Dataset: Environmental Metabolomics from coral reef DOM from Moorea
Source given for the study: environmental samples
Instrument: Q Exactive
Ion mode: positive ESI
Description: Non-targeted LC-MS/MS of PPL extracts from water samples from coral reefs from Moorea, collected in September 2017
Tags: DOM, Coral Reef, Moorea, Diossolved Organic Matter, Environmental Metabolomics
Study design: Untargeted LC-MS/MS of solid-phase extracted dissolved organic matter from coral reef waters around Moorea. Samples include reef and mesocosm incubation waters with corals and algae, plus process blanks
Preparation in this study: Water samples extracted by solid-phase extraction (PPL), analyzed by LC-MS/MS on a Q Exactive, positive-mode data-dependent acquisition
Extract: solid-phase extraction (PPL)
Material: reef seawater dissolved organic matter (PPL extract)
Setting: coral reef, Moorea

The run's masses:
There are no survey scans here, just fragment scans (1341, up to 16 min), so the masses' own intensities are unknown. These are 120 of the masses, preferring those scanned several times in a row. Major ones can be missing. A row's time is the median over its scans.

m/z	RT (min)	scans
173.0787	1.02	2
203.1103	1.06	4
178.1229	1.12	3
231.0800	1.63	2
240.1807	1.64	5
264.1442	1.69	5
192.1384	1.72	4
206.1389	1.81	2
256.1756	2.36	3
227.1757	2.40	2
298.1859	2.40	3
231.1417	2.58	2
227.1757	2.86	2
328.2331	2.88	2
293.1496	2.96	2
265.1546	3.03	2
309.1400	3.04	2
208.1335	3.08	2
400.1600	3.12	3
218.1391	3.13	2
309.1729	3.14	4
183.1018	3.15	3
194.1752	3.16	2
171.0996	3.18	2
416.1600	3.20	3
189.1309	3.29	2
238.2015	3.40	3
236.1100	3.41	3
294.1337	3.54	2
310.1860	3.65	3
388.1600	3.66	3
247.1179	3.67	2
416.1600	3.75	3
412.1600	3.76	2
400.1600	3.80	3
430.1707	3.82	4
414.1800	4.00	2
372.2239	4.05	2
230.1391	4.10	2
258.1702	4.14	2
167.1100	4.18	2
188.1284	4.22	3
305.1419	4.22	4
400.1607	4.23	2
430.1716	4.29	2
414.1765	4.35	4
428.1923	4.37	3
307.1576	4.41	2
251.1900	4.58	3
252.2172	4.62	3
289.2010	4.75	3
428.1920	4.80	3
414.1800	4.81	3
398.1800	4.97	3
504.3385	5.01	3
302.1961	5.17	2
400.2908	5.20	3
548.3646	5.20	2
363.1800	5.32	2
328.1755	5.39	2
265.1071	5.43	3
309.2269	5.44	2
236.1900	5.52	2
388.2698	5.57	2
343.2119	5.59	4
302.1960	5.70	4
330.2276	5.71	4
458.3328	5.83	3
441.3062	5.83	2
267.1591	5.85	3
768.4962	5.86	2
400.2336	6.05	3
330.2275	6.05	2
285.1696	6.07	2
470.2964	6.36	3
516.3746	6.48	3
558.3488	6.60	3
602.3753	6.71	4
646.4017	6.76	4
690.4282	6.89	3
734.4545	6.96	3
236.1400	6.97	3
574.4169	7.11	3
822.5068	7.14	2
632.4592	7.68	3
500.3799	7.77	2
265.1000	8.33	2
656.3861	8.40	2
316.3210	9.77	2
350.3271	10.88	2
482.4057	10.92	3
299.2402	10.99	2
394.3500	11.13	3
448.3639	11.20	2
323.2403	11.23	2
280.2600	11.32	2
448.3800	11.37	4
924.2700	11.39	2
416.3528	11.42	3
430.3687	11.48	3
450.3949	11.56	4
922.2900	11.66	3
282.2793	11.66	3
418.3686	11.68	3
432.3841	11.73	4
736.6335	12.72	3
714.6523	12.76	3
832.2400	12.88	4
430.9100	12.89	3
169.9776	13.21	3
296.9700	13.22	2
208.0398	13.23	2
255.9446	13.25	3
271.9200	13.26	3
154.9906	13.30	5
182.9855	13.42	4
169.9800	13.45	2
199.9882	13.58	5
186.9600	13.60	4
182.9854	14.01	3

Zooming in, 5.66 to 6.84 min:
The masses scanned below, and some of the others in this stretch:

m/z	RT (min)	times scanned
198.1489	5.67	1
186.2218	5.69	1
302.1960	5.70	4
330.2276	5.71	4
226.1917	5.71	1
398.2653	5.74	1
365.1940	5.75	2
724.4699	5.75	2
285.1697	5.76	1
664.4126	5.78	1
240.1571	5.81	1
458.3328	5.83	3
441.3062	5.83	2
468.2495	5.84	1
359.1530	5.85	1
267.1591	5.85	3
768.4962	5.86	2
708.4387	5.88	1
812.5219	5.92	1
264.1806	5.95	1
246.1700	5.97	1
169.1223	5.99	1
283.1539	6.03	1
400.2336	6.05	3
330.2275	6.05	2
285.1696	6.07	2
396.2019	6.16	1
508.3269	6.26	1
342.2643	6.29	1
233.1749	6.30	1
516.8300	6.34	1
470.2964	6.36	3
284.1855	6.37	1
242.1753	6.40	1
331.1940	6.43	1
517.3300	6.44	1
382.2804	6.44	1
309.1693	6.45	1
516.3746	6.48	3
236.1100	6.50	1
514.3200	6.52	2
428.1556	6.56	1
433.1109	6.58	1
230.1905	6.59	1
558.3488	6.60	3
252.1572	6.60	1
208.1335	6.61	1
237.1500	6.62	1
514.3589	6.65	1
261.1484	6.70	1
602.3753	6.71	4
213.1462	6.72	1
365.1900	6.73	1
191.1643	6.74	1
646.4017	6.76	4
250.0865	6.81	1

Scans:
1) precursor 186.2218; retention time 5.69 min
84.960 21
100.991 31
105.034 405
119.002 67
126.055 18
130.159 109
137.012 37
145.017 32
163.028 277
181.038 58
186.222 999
Tentative composition C12H28N+.

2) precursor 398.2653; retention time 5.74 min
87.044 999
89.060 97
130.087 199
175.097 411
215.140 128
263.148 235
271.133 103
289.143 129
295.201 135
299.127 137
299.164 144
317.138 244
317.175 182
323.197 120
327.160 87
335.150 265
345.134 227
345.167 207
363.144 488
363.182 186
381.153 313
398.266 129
By mass alone: 130.087 C6H12NO2+, 89.060 C4H9O2+, 87.044 C4H7O2+.

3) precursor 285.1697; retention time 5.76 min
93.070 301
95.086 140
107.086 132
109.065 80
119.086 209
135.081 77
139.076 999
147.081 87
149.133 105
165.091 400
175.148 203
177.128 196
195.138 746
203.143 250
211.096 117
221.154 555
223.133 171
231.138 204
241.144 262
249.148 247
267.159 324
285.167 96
Composition C15H25O5+; not identified further. Estimated probability 1.00.
Assigned peaks: 93.070 C7H9+; 95.086 C7H11+; 107.086 C8H11+; 109.065 C7H9O+; 119.086 C9H11+; 135.081 C9H11O+; 139.076 C8H11O2+; 147.081 C10H11O+; 149.133 C11H17+; 165.091 C10H13O2+; 175.148 C13H19+; 177.128 C12H17O+; 195.138 C12H19O2+; 203.143 C14H19O+; 211.096 C11H15O4+; 221.154 C14H21O2+; 223.133 C13H19O3+; 231.138 C15H19O2+; 241.144 C13H21O4+; 249.148 C15H21O3+; 267.159 C15H23O4+

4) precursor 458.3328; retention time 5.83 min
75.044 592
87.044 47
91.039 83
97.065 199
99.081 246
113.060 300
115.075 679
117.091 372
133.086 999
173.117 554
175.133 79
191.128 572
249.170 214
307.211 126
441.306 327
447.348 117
Likely formula C21H44O9 ([M+NH4]+, ion C21H48NO9+). Estimated probability 0.99. Likely class: Organooxygen compounds.
Assigned peaks: 75.044 C3H7O2+; 87.044 C4H7O2+; 91.039 C3H7O3+; 97.065 C6H9O+; 99.081 C6H11O+; 113.060 C6H9O2+; 115.075 C6H11O2+; 117.091 C6H13O2+; 133.086 C6H13O3+; 173.117 C9H17O3+; 175.133 C9H19O3+; 191.128 C9H19O4+; 249.170 C12H25O5+; 441.306 C21H45O9+

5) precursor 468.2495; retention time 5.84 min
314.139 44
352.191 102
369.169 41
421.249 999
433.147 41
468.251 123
Composition C26H34N3O5+; not identified further.

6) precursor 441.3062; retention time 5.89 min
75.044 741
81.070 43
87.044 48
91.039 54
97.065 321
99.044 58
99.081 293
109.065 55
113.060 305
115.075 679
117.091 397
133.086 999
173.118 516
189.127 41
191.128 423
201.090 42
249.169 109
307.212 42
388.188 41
Elutes with scan 4, and together they fit one molecule, C21H44O9, as [M+NH4]+ there and [M+H]+ here. So this ion is probably C21H45O9+.
Assigned peaks: 75.044 C3H7O2+; 81.070 C6H9+; 87.044 C4H7O2+; 91.039 C3H7O3+; 97.065 C6H9O+; 99.044 C5H7O2+; 99.081 C6H11O+; 109.065 C7H9O+; 113.060 C6H9O2+; 115.075 C6H11O2+; 117.091 C6H13O2+; 133.086 C6H13O3+; 173.118 C9H17O3+; 189.127 C13H17O+; 191.128 C9H19O4+; 201.090 C13H13O2+; 249.169 C12H25O5+; 307.212 C15H31O6+

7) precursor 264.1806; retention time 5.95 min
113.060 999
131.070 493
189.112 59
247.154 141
Likely formula C12H22O5 ([M+NH4]+, ion C12H26NO5+). Estimated probability 0.96.
Assigned peaks: 113.060 C6H9O2+; 131.070 C6H11O3+; 189.112 C9H17O4+; 247.154 C12H23O5+

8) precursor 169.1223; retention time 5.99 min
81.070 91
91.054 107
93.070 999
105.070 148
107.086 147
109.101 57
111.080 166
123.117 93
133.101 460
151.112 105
Likely formula C10H16O2 ([M+H]+, ion C10H17O2+). Estimated probability 0.85.
Assigned peaks: 81.070 C6H9+; 91.054 C7H7+; 93.070 C7H9+; 105.070 C8H9+; 107.086 C8H11+; 109.101 C8H13+; 111.080 C7H11O+; 123.117 C9H15+; 133.101 C10H13+; 151.112 C10H15O+

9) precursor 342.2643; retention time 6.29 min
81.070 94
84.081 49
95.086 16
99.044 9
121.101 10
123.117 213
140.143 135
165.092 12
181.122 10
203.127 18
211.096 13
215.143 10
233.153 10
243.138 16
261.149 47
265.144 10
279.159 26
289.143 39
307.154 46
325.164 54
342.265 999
Composition C19H36NO4+; not identified further. Estimated probability 1.00. Likely class: Fatty Acyls.
Assigned peaks: 81.070 C6H9+; 84.081 C5H10N+; 95.086 C7H11+; 99.044 C5H7O2+; 121.101 C9H13+; 123.117 C9H15+; 140.143 C9H18N+; 165.092 C10H13O2+; 181.122 C11H17O2+; 203.127 C10H19O4+; 342.265 precursor

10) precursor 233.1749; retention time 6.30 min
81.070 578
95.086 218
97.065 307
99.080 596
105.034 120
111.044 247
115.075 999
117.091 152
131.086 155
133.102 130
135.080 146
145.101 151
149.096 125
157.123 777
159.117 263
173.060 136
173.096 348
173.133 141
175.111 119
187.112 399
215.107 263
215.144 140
Composition C12H25O4+; not identified further. Estimated probability 0.99.
Assigned peaks: 81.070 C6H9+; 95.086 C7H11+; 97.065 C6H9O+; 99.080 C6H11O+; 111.044 C6H7O2+; 115.075 C6H11O2+; 117.091 C6H13O2+; 131.086 C10H11+; 133.102 C10H13+; 135.080 C9H11O+; 145.101 C11H13+; 149.096 C10H13O+; 157.123 C9H17O2+

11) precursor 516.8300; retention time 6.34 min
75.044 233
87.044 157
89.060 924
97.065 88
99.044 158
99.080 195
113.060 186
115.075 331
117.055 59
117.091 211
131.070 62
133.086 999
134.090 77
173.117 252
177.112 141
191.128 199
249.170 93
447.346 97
By mass alone: 173.117 C9H17O3+, 133.086 C6H13O3+, 131.070 C6H11O3+, 117.091 C6H13O2+, 117.055 C5H9O3+, 115.075 C6H11O2+, 113.060 C6H9O2+, 99.080 C6H11O+, 99.044 C5H7O2+, 97.065 C6H9O+, 89.060 C4H9O2+, 87.044 C4H7O2+, 75.044 C3H7O2+. Commonly read as 133.086 (polyethylene glycol unit), 89.060 (polyethylene glycol unit), though other structures fit.

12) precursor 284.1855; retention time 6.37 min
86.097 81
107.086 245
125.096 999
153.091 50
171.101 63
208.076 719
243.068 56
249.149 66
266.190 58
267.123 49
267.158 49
Composition C15H26NO4+; not identified further. Estimated probability 0.99.
Assigned peaks: 86.097 C5H12N+; 107.086 C8H11+; 125.096 C8H13O+; 153.091 C9H13O2+; 171.101 C9H15O3+; 249.149 C15H21O3+; 267.158 C15H23O4+

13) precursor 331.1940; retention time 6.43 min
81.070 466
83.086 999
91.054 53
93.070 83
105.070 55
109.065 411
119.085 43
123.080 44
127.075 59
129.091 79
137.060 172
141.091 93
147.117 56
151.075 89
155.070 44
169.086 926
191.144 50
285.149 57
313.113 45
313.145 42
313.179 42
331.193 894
Tentative formulas, best first: C17H31O4S+ 0.43. By mass alone: 147.117 C11H15+, 141.091 C8H13O2+, 129.091 C7H13O2+, 127.075 C7H11O2+, 109.065 C7H9O+, 105.070 C8H9+, 93.070 C7H9+, 91.054 C7H7+, 83.086 C6H11+, 81.070 C6H9+.

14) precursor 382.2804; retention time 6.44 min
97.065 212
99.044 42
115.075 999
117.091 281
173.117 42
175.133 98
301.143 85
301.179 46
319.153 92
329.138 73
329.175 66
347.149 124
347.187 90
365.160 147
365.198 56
Likely formula C18H36O7 ([M+NH4]+, ion C18H40NO7+). A better scan would help confirm this. Estimated probability 0.91.
Assigned peaks: 97.065 C6H9O+; 99.044 C5H7O2+; 115.075 C6H11O2+; 117.091 C6H13O2+; 173.117 C9H17O3+; 175.133 C9H19O3+

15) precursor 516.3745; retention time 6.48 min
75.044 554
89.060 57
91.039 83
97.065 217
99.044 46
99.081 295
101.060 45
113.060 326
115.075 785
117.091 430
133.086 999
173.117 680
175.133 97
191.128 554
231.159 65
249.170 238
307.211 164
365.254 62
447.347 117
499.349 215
Likely formula C24H50O10 ([M+NH4]+, ion C24H54NO10+). Estimated probability 0.96.
Assigned peaks: 75.044 C3H7O2+; 89.060 C4H9O2+; 91.039 C3H7O3+; 97.065 C6H9O+; 99.044 C5H7O2+; 99.081 C6H11O+; 101.060 C5H9O2+; 113.060 C6H9O2+; 115.075 C6H11O2+; 117.091 C6H13O2+; 133.086 C6H13O3+; 173.117 C9H17O3+; 175.133 C9H19O3+; 191.128 C9H19O4+; 231.159 C12H23O4+; 249.170 C12H25O5+; 499.349 C24H51O10+

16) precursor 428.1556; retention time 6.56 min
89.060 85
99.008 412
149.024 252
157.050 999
Likely formula C19H22O10 ([M+NH4]+, ion C19H26NO10+). Another ion of the same compound would help confirm this. Estimated probability 0.87.
Assigned peaks: 89.060 C4H9O2+; 99.008 C4H3O3+; 149.024 C8H5O3+; 157.050 C7H9O4+

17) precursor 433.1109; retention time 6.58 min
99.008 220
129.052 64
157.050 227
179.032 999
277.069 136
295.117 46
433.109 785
Appears at about the same time as scan 16, and together they fit one molecule, C19H22O10, as [M+NH4]+ there and [M+Na]+ here. That would make the ion C19H22NaO10+.
Assigned peaks: 99.008 C4H3O3+; 129.052 C4H10NaO3+; 157.050 C7H9O4+; 179.032 C7H8NaO4+; 277.069 C12H14NaO6+; 295.117 C15H19O6+; 433.109 precursor

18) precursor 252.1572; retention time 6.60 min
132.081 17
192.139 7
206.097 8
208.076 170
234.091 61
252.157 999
Composition C12H23NNaO3+; not identified further. Another ion of the same compound would help confirm this.

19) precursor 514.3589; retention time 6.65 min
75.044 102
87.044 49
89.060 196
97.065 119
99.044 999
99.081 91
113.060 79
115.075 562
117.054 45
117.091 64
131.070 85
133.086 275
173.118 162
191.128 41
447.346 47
Tentative composition C24H52NO10+. The call may need more than this one scan. Estimated probability 0.73.
Assigned peaks: 75.044 C3H7O2+; 87.044 C4H7O2+; 89.060 C4H9O2+; 97.065 C6H9O+; 99.044 C5H7O2+; 99.081 C6H11O+; 113.060 C6H9O2+; 115.075 C6H11O2+; 117.054 C5H9O3+; 117.091 C6H13O2+; 131.070 C6H11O3+; 133.086 C6H13O3+; 173.118 C9H17O3+; 191.128 C9H19O4+

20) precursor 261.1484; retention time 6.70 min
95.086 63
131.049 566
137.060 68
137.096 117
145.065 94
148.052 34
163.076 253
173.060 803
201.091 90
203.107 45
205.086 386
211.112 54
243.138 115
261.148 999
Composition C16H21O3+; not identified further. Estimated probability 1.00.
Assigned peaks: 95.086 C7H11+; 131.049 C9H7O+; 137.060 C8H9O2+; 137.096 C9H13O+; 145.065 C10H9O+; 163.076 C10H11O2+; 173.060 C11H9O2+; 201.091 C13H13O2+; 203.107 C13H15O2+; 205.086 C12H13O3+; 211.112 C15H15O+; 243.138 C16H19O2+; 261.148 precursor

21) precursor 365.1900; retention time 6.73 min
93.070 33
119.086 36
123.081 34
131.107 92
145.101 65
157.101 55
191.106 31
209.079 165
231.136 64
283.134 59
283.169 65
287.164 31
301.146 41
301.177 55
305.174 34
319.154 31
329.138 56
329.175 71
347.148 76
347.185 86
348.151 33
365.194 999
By mass alone: 157.101 C12H13+, 145.101 C11H13+, 131.107 C7H15O2+, 123.081 C8H11O+, 119.086 C9H11+, 93.070 C7H9+.

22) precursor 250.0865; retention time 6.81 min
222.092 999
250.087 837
Composition C16H12NO2+; not identified further. A better scan would help confirm this. Estimated probability 0.92.
Possible structures for C16H11NO2 [M+H]+ (probability): 0.09 2-[(E)-prop-1-enyl]acridine-1,4-dione, CC=CC1=CC(=O)c2nc3ccccc3cc2C1=O; 0.05 4-(Phenylamino)naphthalene-1,2-dione, O=C1C=C(Nc2ccccc2)c2ccccc2C1=O; 0.86 not listed
Assigned peaks: 222.092 C15H12NO+; 250.087 precursor

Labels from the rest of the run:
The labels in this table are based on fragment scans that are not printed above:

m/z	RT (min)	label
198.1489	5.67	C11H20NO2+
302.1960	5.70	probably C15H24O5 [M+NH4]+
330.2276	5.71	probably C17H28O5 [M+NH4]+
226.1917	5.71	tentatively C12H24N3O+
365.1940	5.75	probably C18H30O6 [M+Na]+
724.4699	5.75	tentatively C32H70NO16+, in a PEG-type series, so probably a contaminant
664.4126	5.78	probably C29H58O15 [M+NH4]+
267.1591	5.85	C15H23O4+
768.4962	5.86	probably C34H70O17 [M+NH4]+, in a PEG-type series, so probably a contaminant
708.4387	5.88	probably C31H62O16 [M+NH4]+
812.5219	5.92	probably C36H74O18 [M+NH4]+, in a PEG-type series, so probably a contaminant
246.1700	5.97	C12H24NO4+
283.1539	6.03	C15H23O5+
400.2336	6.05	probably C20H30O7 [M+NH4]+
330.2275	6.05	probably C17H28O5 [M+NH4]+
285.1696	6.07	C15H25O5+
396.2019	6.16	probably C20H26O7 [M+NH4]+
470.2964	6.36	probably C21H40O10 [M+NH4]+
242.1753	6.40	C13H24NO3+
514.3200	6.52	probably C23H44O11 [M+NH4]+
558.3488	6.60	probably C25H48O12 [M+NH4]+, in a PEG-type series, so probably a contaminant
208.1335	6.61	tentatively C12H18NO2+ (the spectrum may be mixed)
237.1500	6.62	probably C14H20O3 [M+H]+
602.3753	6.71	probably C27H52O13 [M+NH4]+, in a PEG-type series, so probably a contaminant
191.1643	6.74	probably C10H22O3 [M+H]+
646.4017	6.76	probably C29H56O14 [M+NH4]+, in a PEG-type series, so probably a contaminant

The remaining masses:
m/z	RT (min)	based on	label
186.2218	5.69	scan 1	tentatively C12H28N+
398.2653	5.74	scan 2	no label
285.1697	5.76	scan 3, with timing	probably [M+H]+ of the molecule that gives 302.1960 (C15H24O5)
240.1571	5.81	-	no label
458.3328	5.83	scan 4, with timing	probably [M+NH4]+ of the molecule that gives 441.3062 (C21H44O9)
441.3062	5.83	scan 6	probably C21H44O9 [M+H]+
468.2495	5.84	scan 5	probably C26H34N3O5+
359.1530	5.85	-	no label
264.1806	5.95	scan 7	probably C12H22O5 [M+NH4]+
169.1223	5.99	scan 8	probably C10H16O2 [M+H]+
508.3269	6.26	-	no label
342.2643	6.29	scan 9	C19H36NO4+
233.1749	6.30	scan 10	C12H25O4+
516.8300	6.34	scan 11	no label
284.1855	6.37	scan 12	C15H26NO4+
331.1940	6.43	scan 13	no label
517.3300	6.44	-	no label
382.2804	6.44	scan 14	probably C18H36O7 [M+NH4]+
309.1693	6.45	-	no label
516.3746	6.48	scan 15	probably C24H50O10 [M+NH4]+
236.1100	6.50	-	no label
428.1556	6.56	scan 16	probably C19H22O10 [M+NH4]+
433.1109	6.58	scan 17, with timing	probably [M+Na]+ of the molecule that gives 428.1556 (C19H22O10)
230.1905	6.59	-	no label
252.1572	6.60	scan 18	probably C12H23NNaO3+
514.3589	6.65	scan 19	tentatively C24H52NO10+
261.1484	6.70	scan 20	C16H21O3+
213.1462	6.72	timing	probably [M+Na]+ of the molecule that gives 191.1643 (C10H22O3)
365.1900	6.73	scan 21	no label
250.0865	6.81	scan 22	probably C16H12NO2+

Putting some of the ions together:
- At 5.70 min, 2 masses probably come from one molecule, C15H24O5: 302.1960 [M+NH4]+ and 285.1697 [M+H]+.
- At 5.83 min, 2 masses probably come from one molecule, C21H44O9: 441.3062 [M+H]+ and 458.3328 [M+NH4]+.
- At 6.56 min, 2 masses probably come from one molecule, C19H22O10: 428.1556 [M+NH4]+ and 433.1109 [M+Na]+.
- At 6.74 min, 2 masses probably come from one molecule, C10H22O3: 191.1643 [M+H]+ and 213.1462 [M+Na]+.